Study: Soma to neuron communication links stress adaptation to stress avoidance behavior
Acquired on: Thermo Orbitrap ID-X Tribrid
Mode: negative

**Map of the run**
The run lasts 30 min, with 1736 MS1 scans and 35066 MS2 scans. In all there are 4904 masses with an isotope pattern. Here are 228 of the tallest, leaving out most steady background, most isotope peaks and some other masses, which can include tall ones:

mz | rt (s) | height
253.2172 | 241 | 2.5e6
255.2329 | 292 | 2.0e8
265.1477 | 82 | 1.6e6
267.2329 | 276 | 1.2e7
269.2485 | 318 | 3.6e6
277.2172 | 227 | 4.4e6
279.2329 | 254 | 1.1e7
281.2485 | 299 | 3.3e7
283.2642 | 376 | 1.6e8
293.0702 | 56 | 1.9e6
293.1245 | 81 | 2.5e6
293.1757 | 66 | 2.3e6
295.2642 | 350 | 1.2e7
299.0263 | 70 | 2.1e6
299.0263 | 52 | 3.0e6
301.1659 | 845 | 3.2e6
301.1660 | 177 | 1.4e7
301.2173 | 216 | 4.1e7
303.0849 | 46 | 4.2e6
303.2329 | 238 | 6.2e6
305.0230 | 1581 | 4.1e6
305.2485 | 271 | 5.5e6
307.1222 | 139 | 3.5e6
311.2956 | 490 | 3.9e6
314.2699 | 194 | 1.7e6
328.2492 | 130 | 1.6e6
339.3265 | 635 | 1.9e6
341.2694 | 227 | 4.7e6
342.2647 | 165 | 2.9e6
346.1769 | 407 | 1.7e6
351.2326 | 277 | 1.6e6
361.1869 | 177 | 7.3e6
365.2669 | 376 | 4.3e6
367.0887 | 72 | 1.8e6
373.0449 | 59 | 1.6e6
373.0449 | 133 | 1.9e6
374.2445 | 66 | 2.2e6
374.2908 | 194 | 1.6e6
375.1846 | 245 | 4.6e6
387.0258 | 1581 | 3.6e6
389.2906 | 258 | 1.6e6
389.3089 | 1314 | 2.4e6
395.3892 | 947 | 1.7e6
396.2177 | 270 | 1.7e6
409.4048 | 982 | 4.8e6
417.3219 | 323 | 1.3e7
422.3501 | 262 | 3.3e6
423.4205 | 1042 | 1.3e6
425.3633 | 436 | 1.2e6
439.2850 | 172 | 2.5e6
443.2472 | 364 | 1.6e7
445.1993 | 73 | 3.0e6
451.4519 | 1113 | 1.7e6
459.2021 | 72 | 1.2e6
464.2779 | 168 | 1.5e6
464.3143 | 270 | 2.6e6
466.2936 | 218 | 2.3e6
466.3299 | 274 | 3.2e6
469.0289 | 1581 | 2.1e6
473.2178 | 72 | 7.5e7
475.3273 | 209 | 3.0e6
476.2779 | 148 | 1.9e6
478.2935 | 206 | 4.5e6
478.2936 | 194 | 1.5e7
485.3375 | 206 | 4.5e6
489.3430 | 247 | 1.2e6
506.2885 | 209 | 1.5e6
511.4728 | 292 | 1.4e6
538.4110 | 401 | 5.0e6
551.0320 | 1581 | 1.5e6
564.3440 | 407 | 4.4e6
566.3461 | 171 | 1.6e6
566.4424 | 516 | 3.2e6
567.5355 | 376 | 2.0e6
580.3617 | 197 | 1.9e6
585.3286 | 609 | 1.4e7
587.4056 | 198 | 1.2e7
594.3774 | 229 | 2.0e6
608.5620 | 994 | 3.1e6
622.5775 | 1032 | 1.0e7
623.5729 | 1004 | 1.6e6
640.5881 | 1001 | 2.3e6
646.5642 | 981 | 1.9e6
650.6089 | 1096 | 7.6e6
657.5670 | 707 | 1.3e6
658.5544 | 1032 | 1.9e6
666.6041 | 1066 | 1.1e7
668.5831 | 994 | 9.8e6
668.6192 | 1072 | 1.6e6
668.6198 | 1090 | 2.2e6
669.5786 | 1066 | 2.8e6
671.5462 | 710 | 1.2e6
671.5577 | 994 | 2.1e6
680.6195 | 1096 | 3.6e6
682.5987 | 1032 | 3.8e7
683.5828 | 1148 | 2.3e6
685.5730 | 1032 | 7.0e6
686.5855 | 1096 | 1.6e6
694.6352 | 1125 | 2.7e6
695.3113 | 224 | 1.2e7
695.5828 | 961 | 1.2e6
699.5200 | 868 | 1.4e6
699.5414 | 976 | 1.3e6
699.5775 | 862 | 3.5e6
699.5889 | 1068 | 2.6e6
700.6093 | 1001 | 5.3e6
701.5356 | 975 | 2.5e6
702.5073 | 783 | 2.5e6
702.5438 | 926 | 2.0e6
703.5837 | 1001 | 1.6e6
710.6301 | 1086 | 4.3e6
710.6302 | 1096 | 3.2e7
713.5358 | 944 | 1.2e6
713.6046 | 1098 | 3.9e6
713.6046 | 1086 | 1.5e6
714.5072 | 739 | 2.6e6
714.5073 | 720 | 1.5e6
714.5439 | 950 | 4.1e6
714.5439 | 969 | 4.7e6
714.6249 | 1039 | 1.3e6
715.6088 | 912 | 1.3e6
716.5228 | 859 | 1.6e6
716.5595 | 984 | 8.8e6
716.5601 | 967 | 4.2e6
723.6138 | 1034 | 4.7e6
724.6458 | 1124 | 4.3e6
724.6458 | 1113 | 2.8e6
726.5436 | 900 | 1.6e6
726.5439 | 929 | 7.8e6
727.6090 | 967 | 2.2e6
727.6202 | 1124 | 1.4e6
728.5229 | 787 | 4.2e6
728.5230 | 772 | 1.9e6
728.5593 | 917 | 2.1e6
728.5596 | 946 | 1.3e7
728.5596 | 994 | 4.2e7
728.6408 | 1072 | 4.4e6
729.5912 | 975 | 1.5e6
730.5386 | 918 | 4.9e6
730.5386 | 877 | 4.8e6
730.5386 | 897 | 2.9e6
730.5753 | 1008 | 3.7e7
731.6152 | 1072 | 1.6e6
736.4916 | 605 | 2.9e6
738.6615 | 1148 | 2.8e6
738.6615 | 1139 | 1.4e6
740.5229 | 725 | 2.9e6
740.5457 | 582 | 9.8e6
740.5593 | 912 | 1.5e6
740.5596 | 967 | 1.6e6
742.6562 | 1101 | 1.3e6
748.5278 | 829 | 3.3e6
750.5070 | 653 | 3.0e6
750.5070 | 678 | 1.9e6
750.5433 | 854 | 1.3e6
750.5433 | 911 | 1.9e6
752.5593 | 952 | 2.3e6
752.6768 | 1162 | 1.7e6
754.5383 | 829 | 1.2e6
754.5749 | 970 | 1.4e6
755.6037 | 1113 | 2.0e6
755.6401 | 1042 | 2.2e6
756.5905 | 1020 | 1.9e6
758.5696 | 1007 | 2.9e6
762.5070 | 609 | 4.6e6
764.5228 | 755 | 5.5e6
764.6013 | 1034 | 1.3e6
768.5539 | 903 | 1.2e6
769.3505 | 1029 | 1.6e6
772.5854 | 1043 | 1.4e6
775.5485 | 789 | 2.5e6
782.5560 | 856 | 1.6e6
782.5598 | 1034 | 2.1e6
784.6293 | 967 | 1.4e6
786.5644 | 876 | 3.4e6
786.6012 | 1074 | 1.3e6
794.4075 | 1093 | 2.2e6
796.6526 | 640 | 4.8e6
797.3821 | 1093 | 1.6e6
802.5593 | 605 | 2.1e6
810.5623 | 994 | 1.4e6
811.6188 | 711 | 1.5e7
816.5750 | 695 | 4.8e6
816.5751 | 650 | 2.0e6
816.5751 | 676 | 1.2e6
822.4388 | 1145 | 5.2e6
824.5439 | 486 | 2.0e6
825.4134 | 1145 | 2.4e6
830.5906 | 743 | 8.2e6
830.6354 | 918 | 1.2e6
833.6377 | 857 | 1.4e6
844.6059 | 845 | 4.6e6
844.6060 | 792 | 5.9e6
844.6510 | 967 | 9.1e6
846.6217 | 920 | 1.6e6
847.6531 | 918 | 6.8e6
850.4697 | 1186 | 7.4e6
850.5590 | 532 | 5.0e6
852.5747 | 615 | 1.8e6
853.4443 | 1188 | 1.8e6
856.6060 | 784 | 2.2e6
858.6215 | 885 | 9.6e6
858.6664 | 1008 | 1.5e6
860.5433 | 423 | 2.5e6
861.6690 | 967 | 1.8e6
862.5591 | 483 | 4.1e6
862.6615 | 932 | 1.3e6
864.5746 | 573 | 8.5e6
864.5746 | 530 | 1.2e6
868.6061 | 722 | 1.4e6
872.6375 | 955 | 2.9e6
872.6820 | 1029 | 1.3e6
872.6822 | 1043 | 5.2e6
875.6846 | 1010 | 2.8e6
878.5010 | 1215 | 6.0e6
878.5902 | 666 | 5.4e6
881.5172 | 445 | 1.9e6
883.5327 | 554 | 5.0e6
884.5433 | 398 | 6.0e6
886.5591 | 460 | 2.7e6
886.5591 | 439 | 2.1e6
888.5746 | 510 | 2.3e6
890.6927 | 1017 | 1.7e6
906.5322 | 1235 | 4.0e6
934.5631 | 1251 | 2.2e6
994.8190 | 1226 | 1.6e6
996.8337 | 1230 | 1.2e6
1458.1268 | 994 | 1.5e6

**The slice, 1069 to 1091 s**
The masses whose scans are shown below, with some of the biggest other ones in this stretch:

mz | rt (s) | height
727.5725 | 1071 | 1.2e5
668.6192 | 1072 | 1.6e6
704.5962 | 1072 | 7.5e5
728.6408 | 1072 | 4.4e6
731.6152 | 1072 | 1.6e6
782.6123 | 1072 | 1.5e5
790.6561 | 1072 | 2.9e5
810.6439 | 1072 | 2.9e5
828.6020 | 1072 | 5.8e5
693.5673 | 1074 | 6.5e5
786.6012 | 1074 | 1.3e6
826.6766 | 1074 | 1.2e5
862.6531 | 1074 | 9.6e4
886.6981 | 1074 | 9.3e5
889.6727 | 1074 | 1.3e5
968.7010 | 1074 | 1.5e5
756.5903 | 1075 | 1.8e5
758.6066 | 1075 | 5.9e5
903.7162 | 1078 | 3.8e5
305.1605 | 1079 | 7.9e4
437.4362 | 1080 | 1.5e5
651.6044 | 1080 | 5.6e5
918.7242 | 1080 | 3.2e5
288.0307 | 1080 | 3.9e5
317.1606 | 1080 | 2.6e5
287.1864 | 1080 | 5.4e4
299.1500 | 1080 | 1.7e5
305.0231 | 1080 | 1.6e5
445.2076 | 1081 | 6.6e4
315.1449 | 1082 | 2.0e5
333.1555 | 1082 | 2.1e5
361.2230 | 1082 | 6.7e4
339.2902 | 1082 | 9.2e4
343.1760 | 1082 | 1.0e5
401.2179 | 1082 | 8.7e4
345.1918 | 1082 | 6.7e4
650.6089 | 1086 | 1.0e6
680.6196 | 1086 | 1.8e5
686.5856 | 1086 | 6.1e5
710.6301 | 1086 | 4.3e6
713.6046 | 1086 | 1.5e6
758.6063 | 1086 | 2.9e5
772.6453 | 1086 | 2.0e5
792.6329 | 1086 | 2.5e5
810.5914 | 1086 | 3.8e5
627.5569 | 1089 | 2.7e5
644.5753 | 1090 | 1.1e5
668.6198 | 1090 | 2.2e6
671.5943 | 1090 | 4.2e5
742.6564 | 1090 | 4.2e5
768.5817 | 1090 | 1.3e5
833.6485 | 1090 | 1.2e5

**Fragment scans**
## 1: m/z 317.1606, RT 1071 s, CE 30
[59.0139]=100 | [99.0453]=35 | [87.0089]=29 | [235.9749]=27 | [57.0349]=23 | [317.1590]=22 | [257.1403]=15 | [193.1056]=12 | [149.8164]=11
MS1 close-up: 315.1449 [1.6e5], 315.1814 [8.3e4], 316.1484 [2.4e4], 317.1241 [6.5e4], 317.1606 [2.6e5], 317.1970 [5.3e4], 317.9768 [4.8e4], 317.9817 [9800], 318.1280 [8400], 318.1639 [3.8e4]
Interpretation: Best ion formula, uncertain: C15H25O7-.
Peak formulas, by exact mass: 57.0349: C3H5O- | 59.0139: C2H3O2- | 87.0089: C3H3O3- | 99.0453: C5H7O2- | 257.1403: C13H21O5- loss of C2H4O2 | 317.1590: precursor

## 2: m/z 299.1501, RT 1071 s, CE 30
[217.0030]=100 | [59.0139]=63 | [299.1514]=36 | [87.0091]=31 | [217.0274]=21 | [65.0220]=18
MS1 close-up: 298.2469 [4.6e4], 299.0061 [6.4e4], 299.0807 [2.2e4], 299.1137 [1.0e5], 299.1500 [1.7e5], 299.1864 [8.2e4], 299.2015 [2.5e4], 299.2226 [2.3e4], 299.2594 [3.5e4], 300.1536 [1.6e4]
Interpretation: Best ion formula, uncertain: C15H23O6-. Another ion of the same compound would help confirm this. The spectrum may be mixed.

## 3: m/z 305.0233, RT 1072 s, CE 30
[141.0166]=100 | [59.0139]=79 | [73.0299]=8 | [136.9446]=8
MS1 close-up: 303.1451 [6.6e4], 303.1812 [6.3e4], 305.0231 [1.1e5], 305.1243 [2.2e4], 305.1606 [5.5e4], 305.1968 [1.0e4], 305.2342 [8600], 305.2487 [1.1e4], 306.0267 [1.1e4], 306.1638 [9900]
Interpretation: Reads as salt cluster ion (C8H12O8Na3-).

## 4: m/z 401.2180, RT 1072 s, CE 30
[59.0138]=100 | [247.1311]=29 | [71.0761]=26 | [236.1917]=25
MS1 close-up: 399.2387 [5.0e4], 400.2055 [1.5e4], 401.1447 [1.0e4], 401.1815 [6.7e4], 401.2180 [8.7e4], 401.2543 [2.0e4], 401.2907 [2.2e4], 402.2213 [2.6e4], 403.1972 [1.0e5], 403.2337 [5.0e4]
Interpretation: Best ion formula, uncertain: C20H33O8-. The spectrum may be mixed.
Peak formulas, by exact mass: 59.0138: C2H3O2-

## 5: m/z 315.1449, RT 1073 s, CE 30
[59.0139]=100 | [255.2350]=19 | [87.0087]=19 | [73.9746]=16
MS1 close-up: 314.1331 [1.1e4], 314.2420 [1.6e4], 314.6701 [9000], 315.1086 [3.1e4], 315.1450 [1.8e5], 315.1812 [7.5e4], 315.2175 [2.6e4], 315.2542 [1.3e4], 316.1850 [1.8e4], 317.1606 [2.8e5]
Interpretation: The ion is C15H23O7-. A better scan would help confirm this.
Peak formulas, by exact mass: 59.0139: C2H3O2- | 87.0087: C3H3O3-

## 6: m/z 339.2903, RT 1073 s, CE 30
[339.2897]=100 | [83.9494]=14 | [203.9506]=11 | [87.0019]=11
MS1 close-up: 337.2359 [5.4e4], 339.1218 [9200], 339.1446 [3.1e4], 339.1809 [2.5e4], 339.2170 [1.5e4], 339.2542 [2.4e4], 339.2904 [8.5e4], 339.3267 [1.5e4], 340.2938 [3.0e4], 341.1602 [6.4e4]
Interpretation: Best ion formula, uncertain: C21H39O3-. The spectrum may be mixed.

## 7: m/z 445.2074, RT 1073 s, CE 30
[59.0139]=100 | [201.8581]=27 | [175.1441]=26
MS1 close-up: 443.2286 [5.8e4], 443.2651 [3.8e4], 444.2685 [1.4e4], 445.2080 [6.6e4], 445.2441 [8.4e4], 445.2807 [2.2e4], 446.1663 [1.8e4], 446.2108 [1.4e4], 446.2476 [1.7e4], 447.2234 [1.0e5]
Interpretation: Best ion formula, uncertain: C21H33O10-. A better scan would help confirm this. The spectrum may be mixed.
Peak formulas, by exact mass: 59.0139: C2H3O2-

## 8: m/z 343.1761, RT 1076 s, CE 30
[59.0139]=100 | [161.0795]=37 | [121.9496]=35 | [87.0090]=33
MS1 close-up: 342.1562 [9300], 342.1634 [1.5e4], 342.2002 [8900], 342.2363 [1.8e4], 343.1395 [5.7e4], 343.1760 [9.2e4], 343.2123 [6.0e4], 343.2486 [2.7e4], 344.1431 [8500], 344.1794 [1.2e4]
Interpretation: The ion is C17H27O7-.
Peak formulas, by exact mass: 59.0139: C2H3O2- | 87.0090: C3H3O3-

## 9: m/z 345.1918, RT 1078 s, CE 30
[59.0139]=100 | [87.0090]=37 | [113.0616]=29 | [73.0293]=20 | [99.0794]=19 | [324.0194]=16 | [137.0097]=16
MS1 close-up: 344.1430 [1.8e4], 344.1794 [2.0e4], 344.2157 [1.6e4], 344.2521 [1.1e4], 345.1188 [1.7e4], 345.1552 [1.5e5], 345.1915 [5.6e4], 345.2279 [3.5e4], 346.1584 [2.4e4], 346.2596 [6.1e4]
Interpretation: The ion is C17H29O7-.
Peak formulas, by exact mass: 59.0139: C2H3O2- | 73.0293: C3H5O2- | 87.0090: C3H3O3- | 113.0616: C6H9O2- | 137.0097: C3H5O6-

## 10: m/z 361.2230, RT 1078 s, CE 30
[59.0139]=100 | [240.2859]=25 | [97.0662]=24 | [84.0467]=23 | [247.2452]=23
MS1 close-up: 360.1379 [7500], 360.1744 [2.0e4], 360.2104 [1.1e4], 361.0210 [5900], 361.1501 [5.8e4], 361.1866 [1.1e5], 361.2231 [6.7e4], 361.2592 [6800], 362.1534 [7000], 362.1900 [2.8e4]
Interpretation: The ion is C18H33O7-.
Peak formulas, by exact mass: 59.0139: C2H3O2- | 97.0662: C6H9O-

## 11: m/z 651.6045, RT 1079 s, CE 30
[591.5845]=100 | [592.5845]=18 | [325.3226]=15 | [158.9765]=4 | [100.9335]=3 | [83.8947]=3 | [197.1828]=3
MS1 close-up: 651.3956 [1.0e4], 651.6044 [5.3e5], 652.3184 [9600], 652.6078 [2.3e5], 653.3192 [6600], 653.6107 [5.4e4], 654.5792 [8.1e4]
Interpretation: Ion C40H79N2O4-, likely [M+CH3COO]- of C38H76N2O2; structure open.
Peak formulas, by exact mass: 325.3226: C20H41N2O- | 591.5845: C38H75N2O2- loss of C2H4O2
Candidates for C38H76N2O2 [M+CH3COO]-, with the chance of each: CCCCCCCCCCCCCCCCCC(=O)NCCNC(=O)CCCCCCCCCCCCCCCCC, p=31% | something else, p=69%

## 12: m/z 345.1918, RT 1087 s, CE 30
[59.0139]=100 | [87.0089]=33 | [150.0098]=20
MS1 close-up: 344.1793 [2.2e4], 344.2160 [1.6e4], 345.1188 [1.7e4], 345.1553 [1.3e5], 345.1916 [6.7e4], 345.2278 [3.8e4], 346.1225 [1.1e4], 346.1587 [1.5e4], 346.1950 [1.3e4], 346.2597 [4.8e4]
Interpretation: The ion is C17H29O7-. A better scan would help confirm this. The spectrum may be mixed.
Peak formulas, by exact mass: 59.0139: C2H3O2- | 87.0089: C3H3O3-

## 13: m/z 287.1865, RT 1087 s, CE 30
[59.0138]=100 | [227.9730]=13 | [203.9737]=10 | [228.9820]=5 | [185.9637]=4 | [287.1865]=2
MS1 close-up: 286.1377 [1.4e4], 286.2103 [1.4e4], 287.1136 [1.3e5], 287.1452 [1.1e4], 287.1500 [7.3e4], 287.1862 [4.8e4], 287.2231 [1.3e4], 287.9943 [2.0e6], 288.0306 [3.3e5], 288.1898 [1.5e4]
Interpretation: Candidate ion formulas, none certain: C15H27O5-, score 0.63. If right, neutral C15H28O5, [M-H]-. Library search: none. The spectrum may be mixed.

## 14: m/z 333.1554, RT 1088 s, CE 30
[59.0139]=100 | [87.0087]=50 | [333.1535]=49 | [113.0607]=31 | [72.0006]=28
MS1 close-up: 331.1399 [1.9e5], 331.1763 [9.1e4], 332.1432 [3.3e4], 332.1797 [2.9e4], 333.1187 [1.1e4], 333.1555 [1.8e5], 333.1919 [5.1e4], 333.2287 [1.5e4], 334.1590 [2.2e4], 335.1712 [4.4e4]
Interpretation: Best ion formula, uncertain: C15H25O8-.
Peak formulas, by exact mass: 59.0139: C2H3O2- | 87.0087: C3H3O3- | 113.0607: C6H9O2- | 333.1535: precursor

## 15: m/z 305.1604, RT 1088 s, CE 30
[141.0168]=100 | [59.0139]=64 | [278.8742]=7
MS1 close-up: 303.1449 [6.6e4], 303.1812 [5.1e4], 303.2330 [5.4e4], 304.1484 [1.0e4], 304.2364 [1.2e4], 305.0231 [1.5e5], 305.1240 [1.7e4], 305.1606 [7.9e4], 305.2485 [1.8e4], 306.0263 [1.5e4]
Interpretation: Best ion formula, uncertain: C14H25O7-. Much of the strong signal is not assigned to this ion. The spectrum may be mixed.

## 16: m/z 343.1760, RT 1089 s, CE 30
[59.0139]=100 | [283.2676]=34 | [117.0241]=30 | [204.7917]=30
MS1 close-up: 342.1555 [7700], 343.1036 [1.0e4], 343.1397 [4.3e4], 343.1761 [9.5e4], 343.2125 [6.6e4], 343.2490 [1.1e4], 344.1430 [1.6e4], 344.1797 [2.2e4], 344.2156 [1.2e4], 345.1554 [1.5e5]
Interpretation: Best ion formula, uncertain: C17H27O7-. The spectrum may be mixed.
Peak formulas, by exact mass: 59.0139: C2H3O2-

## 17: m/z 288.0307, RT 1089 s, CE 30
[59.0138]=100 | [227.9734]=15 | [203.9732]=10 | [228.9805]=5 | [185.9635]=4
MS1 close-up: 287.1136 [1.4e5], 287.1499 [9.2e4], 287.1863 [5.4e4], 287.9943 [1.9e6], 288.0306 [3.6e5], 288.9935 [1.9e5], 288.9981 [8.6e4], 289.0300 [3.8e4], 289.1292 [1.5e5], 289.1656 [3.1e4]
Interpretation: Candidate ion formulas, none certain: C7H15NO7PS-, score 0.29. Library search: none. The spectrum may be mixed.

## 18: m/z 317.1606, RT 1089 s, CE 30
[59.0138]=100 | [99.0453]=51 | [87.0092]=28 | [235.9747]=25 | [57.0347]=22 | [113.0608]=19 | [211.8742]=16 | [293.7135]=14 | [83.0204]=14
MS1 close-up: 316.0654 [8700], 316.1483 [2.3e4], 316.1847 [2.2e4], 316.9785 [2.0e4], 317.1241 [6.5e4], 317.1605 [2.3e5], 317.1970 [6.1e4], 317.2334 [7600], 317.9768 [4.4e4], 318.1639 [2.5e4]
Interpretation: Best ion formula, uncertain: C15H25O7-.
Peak formulas, by exact mass: 57.0347: C3H5O- | 59.0138: C2H3O2- | 87.0092: C3H3O3- | 99.0453: C5H7O2- | 113.0608: C6H9O2-

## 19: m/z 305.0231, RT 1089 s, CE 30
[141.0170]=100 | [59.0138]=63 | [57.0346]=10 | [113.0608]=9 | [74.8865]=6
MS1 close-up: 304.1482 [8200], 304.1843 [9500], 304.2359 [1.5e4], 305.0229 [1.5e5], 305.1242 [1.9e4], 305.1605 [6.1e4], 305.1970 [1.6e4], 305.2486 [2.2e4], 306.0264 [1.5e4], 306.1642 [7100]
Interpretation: Reads as salt cluster ion (C8H12O8Na3-).

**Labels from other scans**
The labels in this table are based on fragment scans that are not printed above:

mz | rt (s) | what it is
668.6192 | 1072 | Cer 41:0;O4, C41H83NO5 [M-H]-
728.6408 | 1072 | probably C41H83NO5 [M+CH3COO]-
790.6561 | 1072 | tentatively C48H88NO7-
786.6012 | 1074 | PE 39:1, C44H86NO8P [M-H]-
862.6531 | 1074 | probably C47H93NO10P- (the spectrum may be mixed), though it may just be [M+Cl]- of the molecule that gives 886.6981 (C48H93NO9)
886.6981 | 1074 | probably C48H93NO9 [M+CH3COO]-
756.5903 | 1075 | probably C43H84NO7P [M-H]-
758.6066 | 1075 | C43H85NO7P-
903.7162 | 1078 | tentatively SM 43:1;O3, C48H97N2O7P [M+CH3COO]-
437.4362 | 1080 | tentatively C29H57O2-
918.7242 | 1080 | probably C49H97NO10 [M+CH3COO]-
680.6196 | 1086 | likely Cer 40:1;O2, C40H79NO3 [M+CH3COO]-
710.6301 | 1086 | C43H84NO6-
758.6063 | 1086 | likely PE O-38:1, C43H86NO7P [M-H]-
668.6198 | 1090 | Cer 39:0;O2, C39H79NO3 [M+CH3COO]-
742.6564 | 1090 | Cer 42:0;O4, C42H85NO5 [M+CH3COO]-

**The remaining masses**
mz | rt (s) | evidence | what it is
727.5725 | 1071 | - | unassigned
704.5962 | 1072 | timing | probably [M+Cl]- of the molecule that gives 668.6192 (Cer 41:0;O4)
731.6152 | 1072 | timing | probably [M+NO3]- of the molecule that gives 668.6192 (Cer 41:0;O4)
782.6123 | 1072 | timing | probably [M+CF3COO]- of the molecule that gives 668.6192 (Cer 41:0;O4)
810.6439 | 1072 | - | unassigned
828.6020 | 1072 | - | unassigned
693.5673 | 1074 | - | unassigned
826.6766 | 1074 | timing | probably [M-H]- of the molecule that gives 886.6981 (C48H93NO9)
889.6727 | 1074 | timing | probably [M+NO3]- of the molecule that gives 886.6981 (C48H93NO9)
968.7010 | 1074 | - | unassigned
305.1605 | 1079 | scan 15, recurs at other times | tentatively C14H25O7- (the spectrum may be mixed) (perhaps background, or a peak's tail)
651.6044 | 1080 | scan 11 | probably C38H76N2O2 [M+CH3COO]-
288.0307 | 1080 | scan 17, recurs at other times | unassigned (perhaps background, or a peak's tail)
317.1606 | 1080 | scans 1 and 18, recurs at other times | tentatively C15H25O7- (perhaps background, or a peak's tail)
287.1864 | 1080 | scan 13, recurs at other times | unassigned (perhaps background, or a peak's tail)
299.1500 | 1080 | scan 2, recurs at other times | tentatively C15H23O6- (the spectrum may be mixed) (perhaps background, or a peak's tail)
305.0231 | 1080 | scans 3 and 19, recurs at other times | probably a salt cluster ion (perhaps background, or a peak's tail)
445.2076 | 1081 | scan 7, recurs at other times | tentatively C21H33O10- (the spectrum may be mixed) (perhaps background, or a peak's tail)
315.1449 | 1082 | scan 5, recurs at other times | probably C15H23O7- (perhaps background, or a peak's tail)
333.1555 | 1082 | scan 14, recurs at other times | tentatively C15H25O8- (perhaps background, or a peak's tail)
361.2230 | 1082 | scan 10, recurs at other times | C18H33O7- (perhaps background, or a peak's tail)
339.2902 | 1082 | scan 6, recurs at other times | tentatively C21H39O3- (the spectrum may be mixed) (perhaps background, or a peak's tail)
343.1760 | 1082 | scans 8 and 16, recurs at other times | C17H27O7- (perhaps background, or a peak's tail)
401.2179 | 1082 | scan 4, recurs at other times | tentatively C20H33O8- (the spectrum may be mixed) (perhaps background, or a peak's tail)
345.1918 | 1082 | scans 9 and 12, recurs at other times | C17H29O7- (perhaps background, or a peak's tail)
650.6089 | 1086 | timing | probably [M-H]- of the molecule that gives 710.6301 (C41H81NO4)
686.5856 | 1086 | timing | probably [M+Cl]- of the molecule that gives 710.6301 (C41H81NO4)
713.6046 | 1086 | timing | probably [M+NO3]- of the molecule that gives 710.6301 (C41H81NO4)
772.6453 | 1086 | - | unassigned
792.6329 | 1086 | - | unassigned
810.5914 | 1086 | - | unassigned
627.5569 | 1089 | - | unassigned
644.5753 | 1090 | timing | probably [M+Cl]- of the molecule that gives 668.6198 (Cer 39:0;O2)
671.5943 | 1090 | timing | probably [M+NO3]- of the molecule that gives 668.6198 (Cer 39:0;O2)
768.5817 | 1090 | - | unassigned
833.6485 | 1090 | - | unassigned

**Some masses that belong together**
- At 1072 s, 4 masses probably come from one molecule, Cer 41:0;O4 (C41H83NO5): 668.6192 [M-H]-, 704.5962 [M+Cl]-, 731.6152 [M+NO3]- and 782.6123 [M+CF3COO]-.
- At 1074 s, 3 masses probably come from one molecule, C48H93NO9: 886.6981 [M+CH3COO]-, 826.6766 [M-H]- and 889.6727 [M+NO3]-.
- At 1086 s, 4 masses probably come from one molecule, C41H81NO4: 710.6301 [M+CH3COO]-, 650.6089 [M-H]-, 686.5856 [M+Cl]- and 713.6046 [M+NO3]-.
- At 1090 s, 3 masses probably come from one molecule, Cer 39:0;O2 (C39H79NO3): 668.6198 [M+CH3COO]-, 644.5753 [M+Cl]- and 671.5943 [M+NO3]-.